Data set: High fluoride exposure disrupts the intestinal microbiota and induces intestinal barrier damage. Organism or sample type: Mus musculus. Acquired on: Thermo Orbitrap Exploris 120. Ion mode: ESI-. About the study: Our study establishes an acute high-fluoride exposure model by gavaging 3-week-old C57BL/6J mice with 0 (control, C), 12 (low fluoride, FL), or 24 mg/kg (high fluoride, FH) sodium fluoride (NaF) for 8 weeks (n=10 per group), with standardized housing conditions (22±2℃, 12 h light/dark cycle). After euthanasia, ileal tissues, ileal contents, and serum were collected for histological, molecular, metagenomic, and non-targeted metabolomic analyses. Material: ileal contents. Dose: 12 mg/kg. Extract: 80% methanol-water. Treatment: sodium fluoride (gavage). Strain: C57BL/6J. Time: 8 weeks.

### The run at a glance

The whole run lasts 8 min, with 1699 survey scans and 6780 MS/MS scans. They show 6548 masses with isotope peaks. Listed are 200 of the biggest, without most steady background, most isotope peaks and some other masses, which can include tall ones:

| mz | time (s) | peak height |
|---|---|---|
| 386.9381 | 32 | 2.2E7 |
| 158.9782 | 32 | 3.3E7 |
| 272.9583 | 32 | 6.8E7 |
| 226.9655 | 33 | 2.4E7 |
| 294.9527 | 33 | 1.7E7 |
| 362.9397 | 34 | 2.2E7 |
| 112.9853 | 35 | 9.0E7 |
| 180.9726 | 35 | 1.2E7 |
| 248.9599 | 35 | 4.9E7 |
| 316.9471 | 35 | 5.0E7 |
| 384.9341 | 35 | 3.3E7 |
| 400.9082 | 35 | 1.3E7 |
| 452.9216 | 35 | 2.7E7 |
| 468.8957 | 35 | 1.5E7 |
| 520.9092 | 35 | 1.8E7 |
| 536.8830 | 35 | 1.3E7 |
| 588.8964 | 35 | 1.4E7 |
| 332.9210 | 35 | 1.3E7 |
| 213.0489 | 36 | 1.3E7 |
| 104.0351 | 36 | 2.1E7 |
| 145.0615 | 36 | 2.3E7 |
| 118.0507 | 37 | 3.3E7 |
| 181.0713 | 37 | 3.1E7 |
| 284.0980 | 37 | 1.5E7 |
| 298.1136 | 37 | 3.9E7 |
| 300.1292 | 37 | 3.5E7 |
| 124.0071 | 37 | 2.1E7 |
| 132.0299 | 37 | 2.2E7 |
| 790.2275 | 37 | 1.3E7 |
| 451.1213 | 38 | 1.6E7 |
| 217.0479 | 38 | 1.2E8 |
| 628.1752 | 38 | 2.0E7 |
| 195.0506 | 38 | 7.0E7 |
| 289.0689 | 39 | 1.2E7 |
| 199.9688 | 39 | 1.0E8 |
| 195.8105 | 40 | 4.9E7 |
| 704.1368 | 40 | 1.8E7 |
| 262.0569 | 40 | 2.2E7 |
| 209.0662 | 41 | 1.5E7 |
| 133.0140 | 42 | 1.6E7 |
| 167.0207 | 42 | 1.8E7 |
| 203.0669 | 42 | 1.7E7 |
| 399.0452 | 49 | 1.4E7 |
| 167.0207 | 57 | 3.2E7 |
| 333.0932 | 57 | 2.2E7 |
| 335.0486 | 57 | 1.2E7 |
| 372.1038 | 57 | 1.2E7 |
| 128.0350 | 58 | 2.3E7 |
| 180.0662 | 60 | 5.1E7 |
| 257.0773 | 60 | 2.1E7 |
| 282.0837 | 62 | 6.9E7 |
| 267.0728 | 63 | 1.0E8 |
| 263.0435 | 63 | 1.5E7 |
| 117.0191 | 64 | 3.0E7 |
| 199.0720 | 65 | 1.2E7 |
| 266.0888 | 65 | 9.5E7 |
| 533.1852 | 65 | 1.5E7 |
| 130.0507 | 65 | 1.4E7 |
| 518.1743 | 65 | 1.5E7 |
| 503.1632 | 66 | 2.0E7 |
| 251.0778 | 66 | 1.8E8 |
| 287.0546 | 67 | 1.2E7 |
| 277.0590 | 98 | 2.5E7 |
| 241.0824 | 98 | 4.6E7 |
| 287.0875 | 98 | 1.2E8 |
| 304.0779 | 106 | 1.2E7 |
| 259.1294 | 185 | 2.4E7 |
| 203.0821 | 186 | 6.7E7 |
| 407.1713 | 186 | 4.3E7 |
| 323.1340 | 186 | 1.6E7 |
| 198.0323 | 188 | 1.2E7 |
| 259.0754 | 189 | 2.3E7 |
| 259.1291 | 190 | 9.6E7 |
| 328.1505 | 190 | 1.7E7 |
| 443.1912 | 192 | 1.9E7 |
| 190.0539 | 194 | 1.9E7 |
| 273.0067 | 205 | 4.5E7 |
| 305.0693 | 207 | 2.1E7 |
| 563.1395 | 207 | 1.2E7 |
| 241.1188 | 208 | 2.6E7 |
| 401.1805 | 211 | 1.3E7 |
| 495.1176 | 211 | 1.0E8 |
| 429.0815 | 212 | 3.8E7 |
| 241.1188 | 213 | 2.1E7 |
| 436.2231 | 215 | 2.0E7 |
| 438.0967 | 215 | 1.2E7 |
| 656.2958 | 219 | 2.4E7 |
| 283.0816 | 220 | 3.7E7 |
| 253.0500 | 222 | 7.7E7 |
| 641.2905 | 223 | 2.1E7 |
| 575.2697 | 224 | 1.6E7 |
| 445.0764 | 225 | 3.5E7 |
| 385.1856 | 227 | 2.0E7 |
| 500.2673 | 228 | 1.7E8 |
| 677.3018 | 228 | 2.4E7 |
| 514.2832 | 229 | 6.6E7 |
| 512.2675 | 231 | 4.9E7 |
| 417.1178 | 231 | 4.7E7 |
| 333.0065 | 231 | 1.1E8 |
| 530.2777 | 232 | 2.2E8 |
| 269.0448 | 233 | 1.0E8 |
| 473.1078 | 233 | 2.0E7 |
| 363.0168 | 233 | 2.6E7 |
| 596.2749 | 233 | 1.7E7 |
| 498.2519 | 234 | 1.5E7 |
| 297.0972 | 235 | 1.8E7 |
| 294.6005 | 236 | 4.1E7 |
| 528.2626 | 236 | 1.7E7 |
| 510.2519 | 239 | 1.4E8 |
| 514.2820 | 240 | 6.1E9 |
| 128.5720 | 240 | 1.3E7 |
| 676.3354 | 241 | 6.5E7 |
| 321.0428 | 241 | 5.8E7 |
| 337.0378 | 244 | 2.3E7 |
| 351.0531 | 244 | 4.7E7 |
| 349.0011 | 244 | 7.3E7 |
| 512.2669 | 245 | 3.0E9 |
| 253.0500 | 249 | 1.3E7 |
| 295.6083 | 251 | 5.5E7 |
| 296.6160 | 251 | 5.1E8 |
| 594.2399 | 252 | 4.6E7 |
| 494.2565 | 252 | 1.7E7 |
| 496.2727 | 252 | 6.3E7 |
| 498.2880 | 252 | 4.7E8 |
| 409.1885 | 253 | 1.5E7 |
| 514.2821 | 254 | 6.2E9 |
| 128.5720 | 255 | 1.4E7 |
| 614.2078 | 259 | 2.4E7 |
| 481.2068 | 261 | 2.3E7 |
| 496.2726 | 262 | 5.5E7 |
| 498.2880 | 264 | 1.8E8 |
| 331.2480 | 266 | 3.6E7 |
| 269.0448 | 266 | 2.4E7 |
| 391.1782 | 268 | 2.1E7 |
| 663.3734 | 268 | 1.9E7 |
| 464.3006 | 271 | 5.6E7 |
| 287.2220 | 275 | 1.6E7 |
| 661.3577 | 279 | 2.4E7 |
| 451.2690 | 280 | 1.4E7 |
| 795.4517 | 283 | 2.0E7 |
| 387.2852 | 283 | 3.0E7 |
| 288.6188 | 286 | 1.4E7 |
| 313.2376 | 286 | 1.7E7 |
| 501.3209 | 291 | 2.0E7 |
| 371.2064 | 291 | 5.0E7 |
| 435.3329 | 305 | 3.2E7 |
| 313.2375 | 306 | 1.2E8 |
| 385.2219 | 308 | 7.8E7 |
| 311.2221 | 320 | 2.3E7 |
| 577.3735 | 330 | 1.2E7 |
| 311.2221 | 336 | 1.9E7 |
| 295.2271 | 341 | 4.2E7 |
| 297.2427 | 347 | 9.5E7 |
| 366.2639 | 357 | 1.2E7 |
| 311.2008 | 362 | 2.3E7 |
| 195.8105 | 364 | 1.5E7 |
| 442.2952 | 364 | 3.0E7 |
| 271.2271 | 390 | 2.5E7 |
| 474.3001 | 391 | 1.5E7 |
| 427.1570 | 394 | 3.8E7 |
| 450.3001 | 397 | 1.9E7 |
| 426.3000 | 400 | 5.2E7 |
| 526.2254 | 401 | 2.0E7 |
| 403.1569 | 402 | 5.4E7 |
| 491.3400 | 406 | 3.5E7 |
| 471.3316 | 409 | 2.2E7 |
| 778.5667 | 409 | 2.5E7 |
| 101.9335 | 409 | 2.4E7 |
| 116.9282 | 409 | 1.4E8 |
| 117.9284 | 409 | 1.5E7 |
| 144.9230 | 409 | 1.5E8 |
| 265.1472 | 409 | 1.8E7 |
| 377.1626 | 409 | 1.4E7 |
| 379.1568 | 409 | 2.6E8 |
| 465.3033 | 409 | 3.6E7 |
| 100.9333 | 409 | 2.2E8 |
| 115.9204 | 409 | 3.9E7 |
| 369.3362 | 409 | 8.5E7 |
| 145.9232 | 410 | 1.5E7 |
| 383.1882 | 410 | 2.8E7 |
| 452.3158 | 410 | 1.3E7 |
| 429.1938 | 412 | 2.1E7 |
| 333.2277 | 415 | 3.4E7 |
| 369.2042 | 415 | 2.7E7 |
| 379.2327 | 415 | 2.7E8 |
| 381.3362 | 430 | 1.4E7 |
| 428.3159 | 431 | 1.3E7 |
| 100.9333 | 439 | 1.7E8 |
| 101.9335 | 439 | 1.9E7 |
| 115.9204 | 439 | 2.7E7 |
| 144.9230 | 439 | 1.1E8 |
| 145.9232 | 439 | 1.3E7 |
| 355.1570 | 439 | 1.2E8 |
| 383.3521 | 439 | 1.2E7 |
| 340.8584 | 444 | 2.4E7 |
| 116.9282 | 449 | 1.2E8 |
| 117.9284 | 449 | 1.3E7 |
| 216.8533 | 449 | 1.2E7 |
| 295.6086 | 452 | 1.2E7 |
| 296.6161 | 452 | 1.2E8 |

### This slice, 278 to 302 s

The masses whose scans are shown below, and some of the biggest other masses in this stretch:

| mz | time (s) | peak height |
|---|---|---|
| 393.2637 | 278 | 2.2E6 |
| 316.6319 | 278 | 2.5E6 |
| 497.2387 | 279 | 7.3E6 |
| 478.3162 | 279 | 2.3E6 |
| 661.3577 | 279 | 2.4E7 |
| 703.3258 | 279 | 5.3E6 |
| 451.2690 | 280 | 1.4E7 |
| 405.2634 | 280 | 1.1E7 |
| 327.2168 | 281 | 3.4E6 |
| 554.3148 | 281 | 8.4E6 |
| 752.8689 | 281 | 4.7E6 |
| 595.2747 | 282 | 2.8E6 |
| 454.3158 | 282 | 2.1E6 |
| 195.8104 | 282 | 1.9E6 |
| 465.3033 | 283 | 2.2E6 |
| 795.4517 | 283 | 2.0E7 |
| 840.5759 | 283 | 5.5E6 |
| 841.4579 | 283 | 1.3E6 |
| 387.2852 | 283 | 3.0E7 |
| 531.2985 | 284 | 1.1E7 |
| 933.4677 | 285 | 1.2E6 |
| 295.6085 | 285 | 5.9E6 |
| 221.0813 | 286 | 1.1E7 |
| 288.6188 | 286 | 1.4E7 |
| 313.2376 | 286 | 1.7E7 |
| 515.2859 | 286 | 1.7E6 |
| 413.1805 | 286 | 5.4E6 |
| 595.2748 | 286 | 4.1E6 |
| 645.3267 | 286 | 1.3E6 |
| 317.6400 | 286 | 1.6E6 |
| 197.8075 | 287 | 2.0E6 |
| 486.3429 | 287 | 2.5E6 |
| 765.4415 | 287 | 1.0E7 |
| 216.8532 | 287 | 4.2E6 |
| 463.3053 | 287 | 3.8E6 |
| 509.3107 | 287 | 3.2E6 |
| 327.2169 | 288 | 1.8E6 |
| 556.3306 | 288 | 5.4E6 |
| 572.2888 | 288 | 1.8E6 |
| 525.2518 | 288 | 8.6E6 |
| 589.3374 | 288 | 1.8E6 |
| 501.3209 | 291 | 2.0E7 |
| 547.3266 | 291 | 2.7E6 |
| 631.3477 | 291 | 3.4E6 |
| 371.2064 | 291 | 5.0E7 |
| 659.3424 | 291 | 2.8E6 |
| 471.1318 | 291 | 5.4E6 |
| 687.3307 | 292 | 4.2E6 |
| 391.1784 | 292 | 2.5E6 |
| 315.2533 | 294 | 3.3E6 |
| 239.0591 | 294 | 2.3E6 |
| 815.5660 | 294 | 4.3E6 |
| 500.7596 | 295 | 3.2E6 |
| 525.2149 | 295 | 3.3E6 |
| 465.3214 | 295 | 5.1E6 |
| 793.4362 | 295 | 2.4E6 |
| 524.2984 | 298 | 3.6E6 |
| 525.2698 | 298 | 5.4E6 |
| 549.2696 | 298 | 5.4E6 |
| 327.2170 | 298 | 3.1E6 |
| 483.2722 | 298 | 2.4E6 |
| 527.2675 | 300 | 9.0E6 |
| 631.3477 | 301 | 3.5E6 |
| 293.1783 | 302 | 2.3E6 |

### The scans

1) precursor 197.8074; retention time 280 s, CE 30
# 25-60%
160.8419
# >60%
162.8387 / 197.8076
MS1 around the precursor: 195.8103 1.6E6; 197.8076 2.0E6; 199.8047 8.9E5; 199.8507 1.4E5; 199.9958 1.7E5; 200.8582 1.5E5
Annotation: Likely inorganic or metal-containing ion. Confidence 0.65.

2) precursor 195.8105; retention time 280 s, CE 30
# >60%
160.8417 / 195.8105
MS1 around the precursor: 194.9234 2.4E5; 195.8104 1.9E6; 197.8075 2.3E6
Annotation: Likely inorganic or metal-containing ion. Confidence 0.80.

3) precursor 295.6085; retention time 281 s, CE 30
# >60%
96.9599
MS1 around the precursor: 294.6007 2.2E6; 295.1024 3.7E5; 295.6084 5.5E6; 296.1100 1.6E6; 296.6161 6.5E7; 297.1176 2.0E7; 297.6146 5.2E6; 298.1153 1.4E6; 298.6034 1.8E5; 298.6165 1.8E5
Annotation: Likely inorganic or metal-containing ion. Confidence 0.80.

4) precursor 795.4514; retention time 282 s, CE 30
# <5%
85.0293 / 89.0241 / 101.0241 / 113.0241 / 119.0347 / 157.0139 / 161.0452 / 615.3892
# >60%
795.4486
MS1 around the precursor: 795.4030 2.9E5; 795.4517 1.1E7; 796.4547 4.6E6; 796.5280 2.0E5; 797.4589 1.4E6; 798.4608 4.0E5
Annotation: Likely formula C42H68O14 ([M-H]-, ion C42H67O14-). Confidence 0.99.
Peaks: 795.4486: C42H67O14- precursor; 615.3892: C36H55O8-; 161.0452: C6H9O5-; 157.0139: C6H5O5-; 119.0347: C4H7O4-; 113.0241: C5H5O3-; 101.0241: C4H5O3-; 89.0241: C3H5O3-; 85.0293: C4H5O2-

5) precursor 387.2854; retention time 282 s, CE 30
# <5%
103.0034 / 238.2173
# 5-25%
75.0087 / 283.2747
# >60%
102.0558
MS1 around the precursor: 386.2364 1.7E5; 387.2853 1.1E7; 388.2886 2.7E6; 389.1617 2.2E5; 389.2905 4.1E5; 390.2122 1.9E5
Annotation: Tentatively Lauramidopropyl betaine, CCCCCCCCCCCC(=O)NCCC[N+](C)(C)CC(=O)[O-] or a related isomer (C19H38N2O3, [M+HCOO]-). Confidence 0.67.
Peaks: 283.2747: C17H35N2O-; 102.0558: C4H8NO2-; 75.0087: C2H3O3-

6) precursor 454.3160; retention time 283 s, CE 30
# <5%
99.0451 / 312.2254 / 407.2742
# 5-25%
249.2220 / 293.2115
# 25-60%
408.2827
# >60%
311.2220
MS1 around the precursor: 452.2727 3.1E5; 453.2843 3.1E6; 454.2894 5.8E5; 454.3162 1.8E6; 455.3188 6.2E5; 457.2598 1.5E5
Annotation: Ion formula probably C25H44NO6-. Confidence 0.79.
Peaks: 311.2220: C18H31O4-; 293.2115: C18H29O3-; 249.2220: C17H29O-; 99.0451: C5H7O2-

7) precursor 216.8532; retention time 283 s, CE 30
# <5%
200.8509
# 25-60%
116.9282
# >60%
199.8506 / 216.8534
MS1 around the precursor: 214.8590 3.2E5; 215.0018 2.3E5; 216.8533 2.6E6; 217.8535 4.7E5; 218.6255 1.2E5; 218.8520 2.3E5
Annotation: Likely inorganic or metal-containing ion. Confidence 0.80.

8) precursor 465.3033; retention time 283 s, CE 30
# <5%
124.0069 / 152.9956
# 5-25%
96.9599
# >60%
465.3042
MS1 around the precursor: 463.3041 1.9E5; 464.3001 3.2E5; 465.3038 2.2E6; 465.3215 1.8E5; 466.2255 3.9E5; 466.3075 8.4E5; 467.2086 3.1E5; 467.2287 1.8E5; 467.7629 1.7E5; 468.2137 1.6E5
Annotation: Tentatively cholesterol sulfate, CC(C)CCCC(C)C1CCC2C3CC=C4CC(OS(=O)(=O)O)CCC4(C)C3CCC12C or a related isomer (C27H46O4S, [M-H]-). Confidence 0.52.
Structure candidates for C27H46O4S [M-H]-, most likely first: cholesterol sulfate, CC(C)CCCC(C)C1CCC2C3CC=C4CC(OS(=O)(=O)O)CCC4(C)C3CCC12C 0.36; CC(C)CCCC(C)C1CCC2C3CC=C4C(OS(=O)(=O)O)CCCC4(C)C3CCC12C 0.12; CC(CCC(C)(C)C)C1CCC2C3CC=C4CC(OS(=O)(=O)O)CCC4(C)C3CCC12C 0.08; CC(C)CCCC(C)C1CC2C3CC=C4CC(OS(=O)(=O)O)CCC4(C)C3CCC2(C)C1 0.06; CC(C)CCCC(C)C1CCC2C3CC=C4CCCC(OS(=O)(=O)O)C4(C)C3CCC12C 0.04; none of these 0.34
Peaks: 465.3042: C27H45O4S- precursor; 96.9599: HO4S-

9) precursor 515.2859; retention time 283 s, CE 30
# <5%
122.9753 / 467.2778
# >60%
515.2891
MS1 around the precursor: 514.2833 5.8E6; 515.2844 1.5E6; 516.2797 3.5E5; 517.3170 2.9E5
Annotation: Ion formula probably C26H44NO7S-. What was isolated is the M+1 isotope of that ion. Confidence 0.70.

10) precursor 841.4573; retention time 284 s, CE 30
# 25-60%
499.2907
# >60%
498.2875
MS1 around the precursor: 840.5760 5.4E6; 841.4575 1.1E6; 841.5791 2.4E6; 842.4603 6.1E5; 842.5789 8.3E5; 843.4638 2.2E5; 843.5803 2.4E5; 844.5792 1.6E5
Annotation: Comes out with scan 4, and together they fit one molecule, C42H68O14, as [M-H]- there and [M+HCOO]- here. That would make the ion C43H69O16-.

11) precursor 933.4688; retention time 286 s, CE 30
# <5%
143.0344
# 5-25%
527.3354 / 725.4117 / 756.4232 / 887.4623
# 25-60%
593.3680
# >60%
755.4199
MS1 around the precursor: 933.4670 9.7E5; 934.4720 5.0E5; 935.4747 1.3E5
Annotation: Composition C45H73O20-; not identified further. Confidence 0.99.
Peaks: 887.4623: C44H71O18- (CH2O2 lost); 755.4199: C39H63O14-; 725.4117: C38H61O13-; 593.3680: C33H53O9-; 527.3354: C32H47O6-

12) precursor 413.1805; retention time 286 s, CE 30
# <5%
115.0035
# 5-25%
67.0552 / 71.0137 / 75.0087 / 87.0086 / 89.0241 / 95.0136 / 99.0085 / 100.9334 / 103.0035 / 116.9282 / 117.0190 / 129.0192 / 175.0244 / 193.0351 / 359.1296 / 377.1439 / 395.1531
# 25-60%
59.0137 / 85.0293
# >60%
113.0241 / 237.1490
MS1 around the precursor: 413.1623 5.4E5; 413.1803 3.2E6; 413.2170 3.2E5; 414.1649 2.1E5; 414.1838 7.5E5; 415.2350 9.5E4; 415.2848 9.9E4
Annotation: Likely formula C20H30O9 ([M-H]-, ion C20H29O9-). Confidence 0.98.
Peaks: 237.1490: C14H21O3-; 193.0351: C6H9O7-; 175.0244: C6H7O6-; 129.0192: C5H5O4-; 117.0190: C4H5O4-; 115.0035: C4H3O4-; 113.0241: C5H5O3-; 103.0035: C3H3O4-; 99.0085: C4H3O3-; 95.0136: C5H3O2-; 89.0241: C3H5O3-; 87.0086: C3H3O3-; 85.0293: C4H5O2-; 75.0087: C2H3O3-; 71.0137: C3H3O2-; 67.0552: C5H7-; 59.0137: C2H3O2-

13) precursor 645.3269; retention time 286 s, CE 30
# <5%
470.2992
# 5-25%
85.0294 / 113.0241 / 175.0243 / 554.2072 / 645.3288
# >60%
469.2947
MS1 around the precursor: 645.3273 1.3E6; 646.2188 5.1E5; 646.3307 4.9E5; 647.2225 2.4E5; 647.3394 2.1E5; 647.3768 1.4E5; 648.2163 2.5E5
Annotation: Likely formula C35H50O11 ([M-H]-, ion C35H49O11-). Confidence 0.94.
Peaks: 645.3288: C35H49O11- precursor; 469.2947: C29H41O5-; 175.0243: C6H7O6-; 113.0241: C5H5O3-; 85.0294: C4H5O2-

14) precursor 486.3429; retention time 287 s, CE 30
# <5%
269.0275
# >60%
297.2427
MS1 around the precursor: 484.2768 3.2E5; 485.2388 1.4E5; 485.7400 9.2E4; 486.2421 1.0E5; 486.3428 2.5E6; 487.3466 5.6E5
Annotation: Ion formula probably C26H48NO7-. Confidence 0.74.
Peaks: 297.2427: C18H33O3-

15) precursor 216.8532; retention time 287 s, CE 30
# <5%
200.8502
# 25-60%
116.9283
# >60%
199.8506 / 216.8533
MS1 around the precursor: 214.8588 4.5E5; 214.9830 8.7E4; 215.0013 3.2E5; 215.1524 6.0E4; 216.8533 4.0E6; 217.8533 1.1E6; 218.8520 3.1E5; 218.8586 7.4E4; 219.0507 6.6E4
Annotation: Likely inorganic or metal-containing ion. Confidence 0.80.

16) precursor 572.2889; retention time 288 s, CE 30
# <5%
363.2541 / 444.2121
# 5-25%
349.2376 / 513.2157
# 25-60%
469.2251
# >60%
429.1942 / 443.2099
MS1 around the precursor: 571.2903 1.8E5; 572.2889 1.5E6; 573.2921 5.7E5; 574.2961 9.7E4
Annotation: Formula candidates: C28H46NO9S-, score 0.38. Neutral losses: C3H9N to 513.2157.

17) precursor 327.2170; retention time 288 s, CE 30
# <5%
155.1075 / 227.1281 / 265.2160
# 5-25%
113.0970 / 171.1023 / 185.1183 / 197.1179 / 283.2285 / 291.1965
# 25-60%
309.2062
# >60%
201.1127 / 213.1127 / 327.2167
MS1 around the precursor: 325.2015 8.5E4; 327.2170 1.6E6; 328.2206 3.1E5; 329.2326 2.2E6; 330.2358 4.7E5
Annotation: Likely formula C18H32O5 ([M-H]-, ion C18H31O5-). Confidence 0.96. Class: Fatty Acyls.
Structure candidates for C18H32O5 [M-H]-, most likely first: CCCCCC(=O)CCC(O)C(=O)CCCCCCCC(=O)O (in silico) 0.14; none of these 0.86
Peaks: 327.2167: C18H31O5- precursor; 309.2062: C18H29O4- (H2O lost); 291.1965: C18H27O3- (2 H2O lost); 213.1127: C11H17O4-; 201.1127: C10H17O4-; 197.1179: C11H17O3-; 185.1183: C10H17O3-; 171.1023: C9H15O3-; 155.1075: C9H15O2-; 113.0970: C7H13O-

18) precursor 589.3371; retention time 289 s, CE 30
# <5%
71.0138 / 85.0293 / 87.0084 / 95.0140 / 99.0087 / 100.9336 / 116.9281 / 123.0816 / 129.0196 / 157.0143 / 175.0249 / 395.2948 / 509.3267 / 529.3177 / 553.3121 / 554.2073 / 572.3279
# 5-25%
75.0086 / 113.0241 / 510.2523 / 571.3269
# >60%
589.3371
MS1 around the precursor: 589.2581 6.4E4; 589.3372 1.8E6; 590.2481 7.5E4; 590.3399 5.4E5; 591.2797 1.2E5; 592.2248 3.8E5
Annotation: Ion formula probably C33H49O9-. Confidence 0.83.
Peaks: 589.3371: C33H49O9- precursor; 571.3269: C33H47O8- (H2O lost); 509.3267: C32H45O5- (CH4O4 lost); 395.2948: C27H39O2-; 175.0249: C6H7O6-; 157.0143: C6H5O5-; 129.0196: C5H5O4-; 123.0816: C8H11O-; 113.0241: C5H5O3-; 99.0087: C4H3O3-; 95.0140: C5H3O2-; 87.0084: C3H3O3-; 85.0293: C4H5O2-; 75.0086: C2H3O3-; 71.0138: C3H3O2-

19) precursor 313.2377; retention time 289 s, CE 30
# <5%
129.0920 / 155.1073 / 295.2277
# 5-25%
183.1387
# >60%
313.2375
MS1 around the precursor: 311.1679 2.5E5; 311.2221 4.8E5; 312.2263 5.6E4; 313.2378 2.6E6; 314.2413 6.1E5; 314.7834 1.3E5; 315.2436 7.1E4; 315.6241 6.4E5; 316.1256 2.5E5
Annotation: Likely formula C18H34O4 ([M-H]-, ion C18H33O4-). Confidence 0.92.
Peaks: 313.2375: C18H33O4- precursor; 295.2277: C18H31O3- (H2O lost); 183.1387: C11H19O2-; 155.1073: C9H15O2-; 129.0920: C7H13O2-

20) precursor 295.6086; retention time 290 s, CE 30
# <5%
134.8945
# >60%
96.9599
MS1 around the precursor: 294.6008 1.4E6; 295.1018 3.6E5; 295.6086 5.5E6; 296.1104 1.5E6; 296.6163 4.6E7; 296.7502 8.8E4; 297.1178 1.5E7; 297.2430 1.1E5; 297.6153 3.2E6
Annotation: Likely inorganic or metal-containing ion. Confidence 0.80.

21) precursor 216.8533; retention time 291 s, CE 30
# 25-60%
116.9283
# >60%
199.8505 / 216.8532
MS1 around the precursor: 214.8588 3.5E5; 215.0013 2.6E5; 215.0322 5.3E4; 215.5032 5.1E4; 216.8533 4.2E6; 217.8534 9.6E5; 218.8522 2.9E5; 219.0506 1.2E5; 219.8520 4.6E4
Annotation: Likely inorganic or metal-containing ion. Confidence 0.80.

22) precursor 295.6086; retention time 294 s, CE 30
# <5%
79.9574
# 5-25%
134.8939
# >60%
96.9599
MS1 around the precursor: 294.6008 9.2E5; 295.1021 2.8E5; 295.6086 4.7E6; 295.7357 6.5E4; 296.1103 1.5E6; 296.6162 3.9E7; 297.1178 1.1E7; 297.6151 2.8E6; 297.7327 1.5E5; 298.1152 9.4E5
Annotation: Likely inorganic or metal-containing ion. Confidence 0.80.

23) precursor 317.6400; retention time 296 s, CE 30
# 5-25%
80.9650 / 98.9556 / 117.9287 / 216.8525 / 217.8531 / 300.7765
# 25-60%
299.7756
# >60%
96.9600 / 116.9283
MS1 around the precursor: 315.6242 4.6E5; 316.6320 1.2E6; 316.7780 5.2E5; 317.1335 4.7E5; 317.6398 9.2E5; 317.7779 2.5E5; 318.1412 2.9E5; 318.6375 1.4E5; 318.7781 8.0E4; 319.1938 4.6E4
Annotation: Likely inorganic or metal-containing ion. Confidence 0.80. The spectrum may be mixed.

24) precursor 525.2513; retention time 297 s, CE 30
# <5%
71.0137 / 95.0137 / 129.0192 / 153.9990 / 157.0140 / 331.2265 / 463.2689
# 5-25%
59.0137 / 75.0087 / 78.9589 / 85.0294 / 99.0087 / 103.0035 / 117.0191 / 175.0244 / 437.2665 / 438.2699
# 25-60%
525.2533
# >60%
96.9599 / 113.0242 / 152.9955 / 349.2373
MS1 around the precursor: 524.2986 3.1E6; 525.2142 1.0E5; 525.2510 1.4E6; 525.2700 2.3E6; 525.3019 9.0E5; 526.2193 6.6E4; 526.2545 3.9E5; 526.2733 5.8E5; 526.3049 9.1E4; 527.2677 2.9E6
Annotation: By mass alone: 117.0191 C4H5O4-, 113.0242 C5H5O3-, 103.0035 C3H3O4-, 99.0087 C4H3O3-, 85.0294 C4H5O2-, 75.0087 C2H3O3-, 59.0137 C2H3O2-. Possible markers: 113.0242 (hexuronic acid or hexose fragment). The spectrum may be mixed.

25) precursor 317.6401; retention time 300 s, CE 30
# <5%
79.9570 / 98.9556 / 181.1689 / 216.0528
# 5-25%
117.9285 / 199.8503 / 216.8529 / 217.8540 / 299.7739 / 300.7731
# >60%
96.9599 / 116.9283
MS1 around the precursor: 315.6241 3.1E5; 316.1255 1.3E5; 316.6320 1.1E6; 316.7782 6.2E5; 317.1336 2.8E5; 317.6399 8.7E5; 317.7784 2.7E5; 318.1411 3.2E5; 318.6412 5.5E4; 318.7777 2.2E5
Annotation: Likely inorganic or metal-containing ion. Confidence 0.80.

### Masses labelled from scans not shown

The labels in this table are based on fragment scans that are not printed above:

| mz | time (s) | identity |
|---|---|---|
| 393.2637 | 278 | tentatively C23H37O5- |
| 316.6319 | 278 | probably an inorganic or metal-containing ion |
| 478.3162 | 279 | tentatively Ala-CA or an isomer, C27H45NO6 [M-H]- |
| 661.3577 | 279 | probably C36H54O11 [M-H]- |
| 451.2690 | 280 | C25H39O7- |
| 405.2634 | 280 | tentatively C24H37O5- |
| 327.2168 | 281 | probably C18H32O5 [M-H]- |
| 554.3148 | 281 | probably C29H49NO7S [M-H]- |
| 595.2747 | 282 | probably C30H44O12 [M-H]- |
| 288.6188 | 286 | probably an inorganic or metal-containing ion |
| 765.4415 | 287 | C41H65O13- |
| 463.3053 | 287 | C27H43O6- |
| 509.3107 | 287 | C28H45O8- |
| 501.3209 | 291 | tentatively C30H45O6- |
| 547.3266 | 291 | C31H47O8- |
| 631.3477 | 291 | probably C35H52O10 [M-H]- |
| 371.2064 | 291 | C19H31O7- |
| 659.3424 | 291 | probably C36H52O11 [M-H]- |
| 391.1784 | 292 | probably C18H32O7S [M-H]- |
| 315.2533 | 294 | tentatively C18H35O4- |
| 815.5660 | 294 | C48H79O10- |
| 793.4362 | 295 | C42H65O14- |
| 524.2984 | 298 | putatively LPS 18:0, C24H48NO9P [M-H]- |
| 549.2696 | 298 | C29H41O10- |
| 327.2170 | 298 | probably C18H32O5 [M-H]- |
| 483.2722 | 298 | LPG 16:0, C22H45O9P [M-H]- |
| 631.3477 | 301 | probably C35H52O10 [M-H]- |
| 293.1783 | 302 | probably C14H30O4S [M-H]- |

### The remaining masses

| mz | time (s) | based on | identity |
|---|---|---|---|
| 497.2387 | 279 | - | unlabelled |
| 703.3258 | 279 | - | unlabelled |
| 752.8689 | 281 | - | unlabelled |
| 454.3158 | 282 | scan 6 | tentatively C25H44NO6- |
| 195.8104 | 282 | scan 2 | probably an inorganic or metal-containing ion |
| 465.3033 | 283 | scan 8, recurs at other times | tentatively cholesterol sulfate or an isomer, C27H46O4S [M-H]- (perhaps background, or a peak's tail) |
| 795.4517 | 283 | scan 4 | probably C42H68O14 [M-H]- |
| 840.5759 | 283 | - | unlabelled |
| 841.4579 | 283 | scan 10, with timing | probably [M+HCOO]- of the molecule that gives 795.4517 (C42H68O14) |
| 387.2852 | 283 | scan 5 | tentatively Lauramidopropyl betaine or an isomer, C19H38N2O3 [M+HCOO]-, usually a lab contaminant |
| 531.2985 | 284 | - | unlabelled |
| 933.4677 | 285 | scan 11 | C45H73O20- |
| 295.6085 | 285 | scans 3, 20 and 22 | probably an inorganic or metal-containing ion |
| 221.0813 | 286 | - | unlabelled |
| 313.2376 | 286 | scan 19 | probably C18H34O4 [M-H]- |
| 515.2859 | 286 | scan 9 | perhaps an isotope peak of C26H44NO7S- |
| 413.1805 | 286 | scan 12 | probably C20H30O9 [M-H]- |
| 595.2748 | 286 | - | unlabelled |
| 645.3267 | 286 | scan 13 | probably C35H50O11 [M-H]- |
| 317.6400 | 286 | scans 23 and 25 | probably an inorganic or metal-containing ion |
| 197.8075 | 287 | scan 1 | probably an inorganic or metal-containing ion |
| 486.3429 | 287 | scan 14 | tentatively C26H48NO7- |
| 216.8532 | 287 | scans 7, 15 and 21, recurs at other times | probably an inorganic or metal-containing ion (perhaps background, or a peak's tail) |
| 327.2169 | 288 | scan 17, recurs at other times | probably C18H32O5 [M-H]- (perhaps background, or a peak's tail) |
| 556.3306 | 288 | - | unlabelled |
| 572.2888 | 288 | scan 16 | unlabelled |
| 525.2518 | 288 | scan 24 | unlabelled |
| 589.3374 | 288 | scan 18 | tentatively C33H49O9- |
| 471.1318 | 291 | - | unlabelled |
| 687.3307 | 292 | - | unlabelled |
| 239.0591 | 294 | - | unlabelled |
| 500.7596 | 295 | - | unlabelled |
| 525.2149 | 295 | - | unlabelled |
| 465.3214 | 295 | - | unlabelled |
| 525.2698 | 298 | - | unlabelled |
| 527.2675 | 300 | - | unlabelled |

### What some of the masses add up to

- At 283 s, 2 masses probably come from one molecule, C42H68O14: 795.4517 [M-H]- and 841.4579 [M+HCOO]-.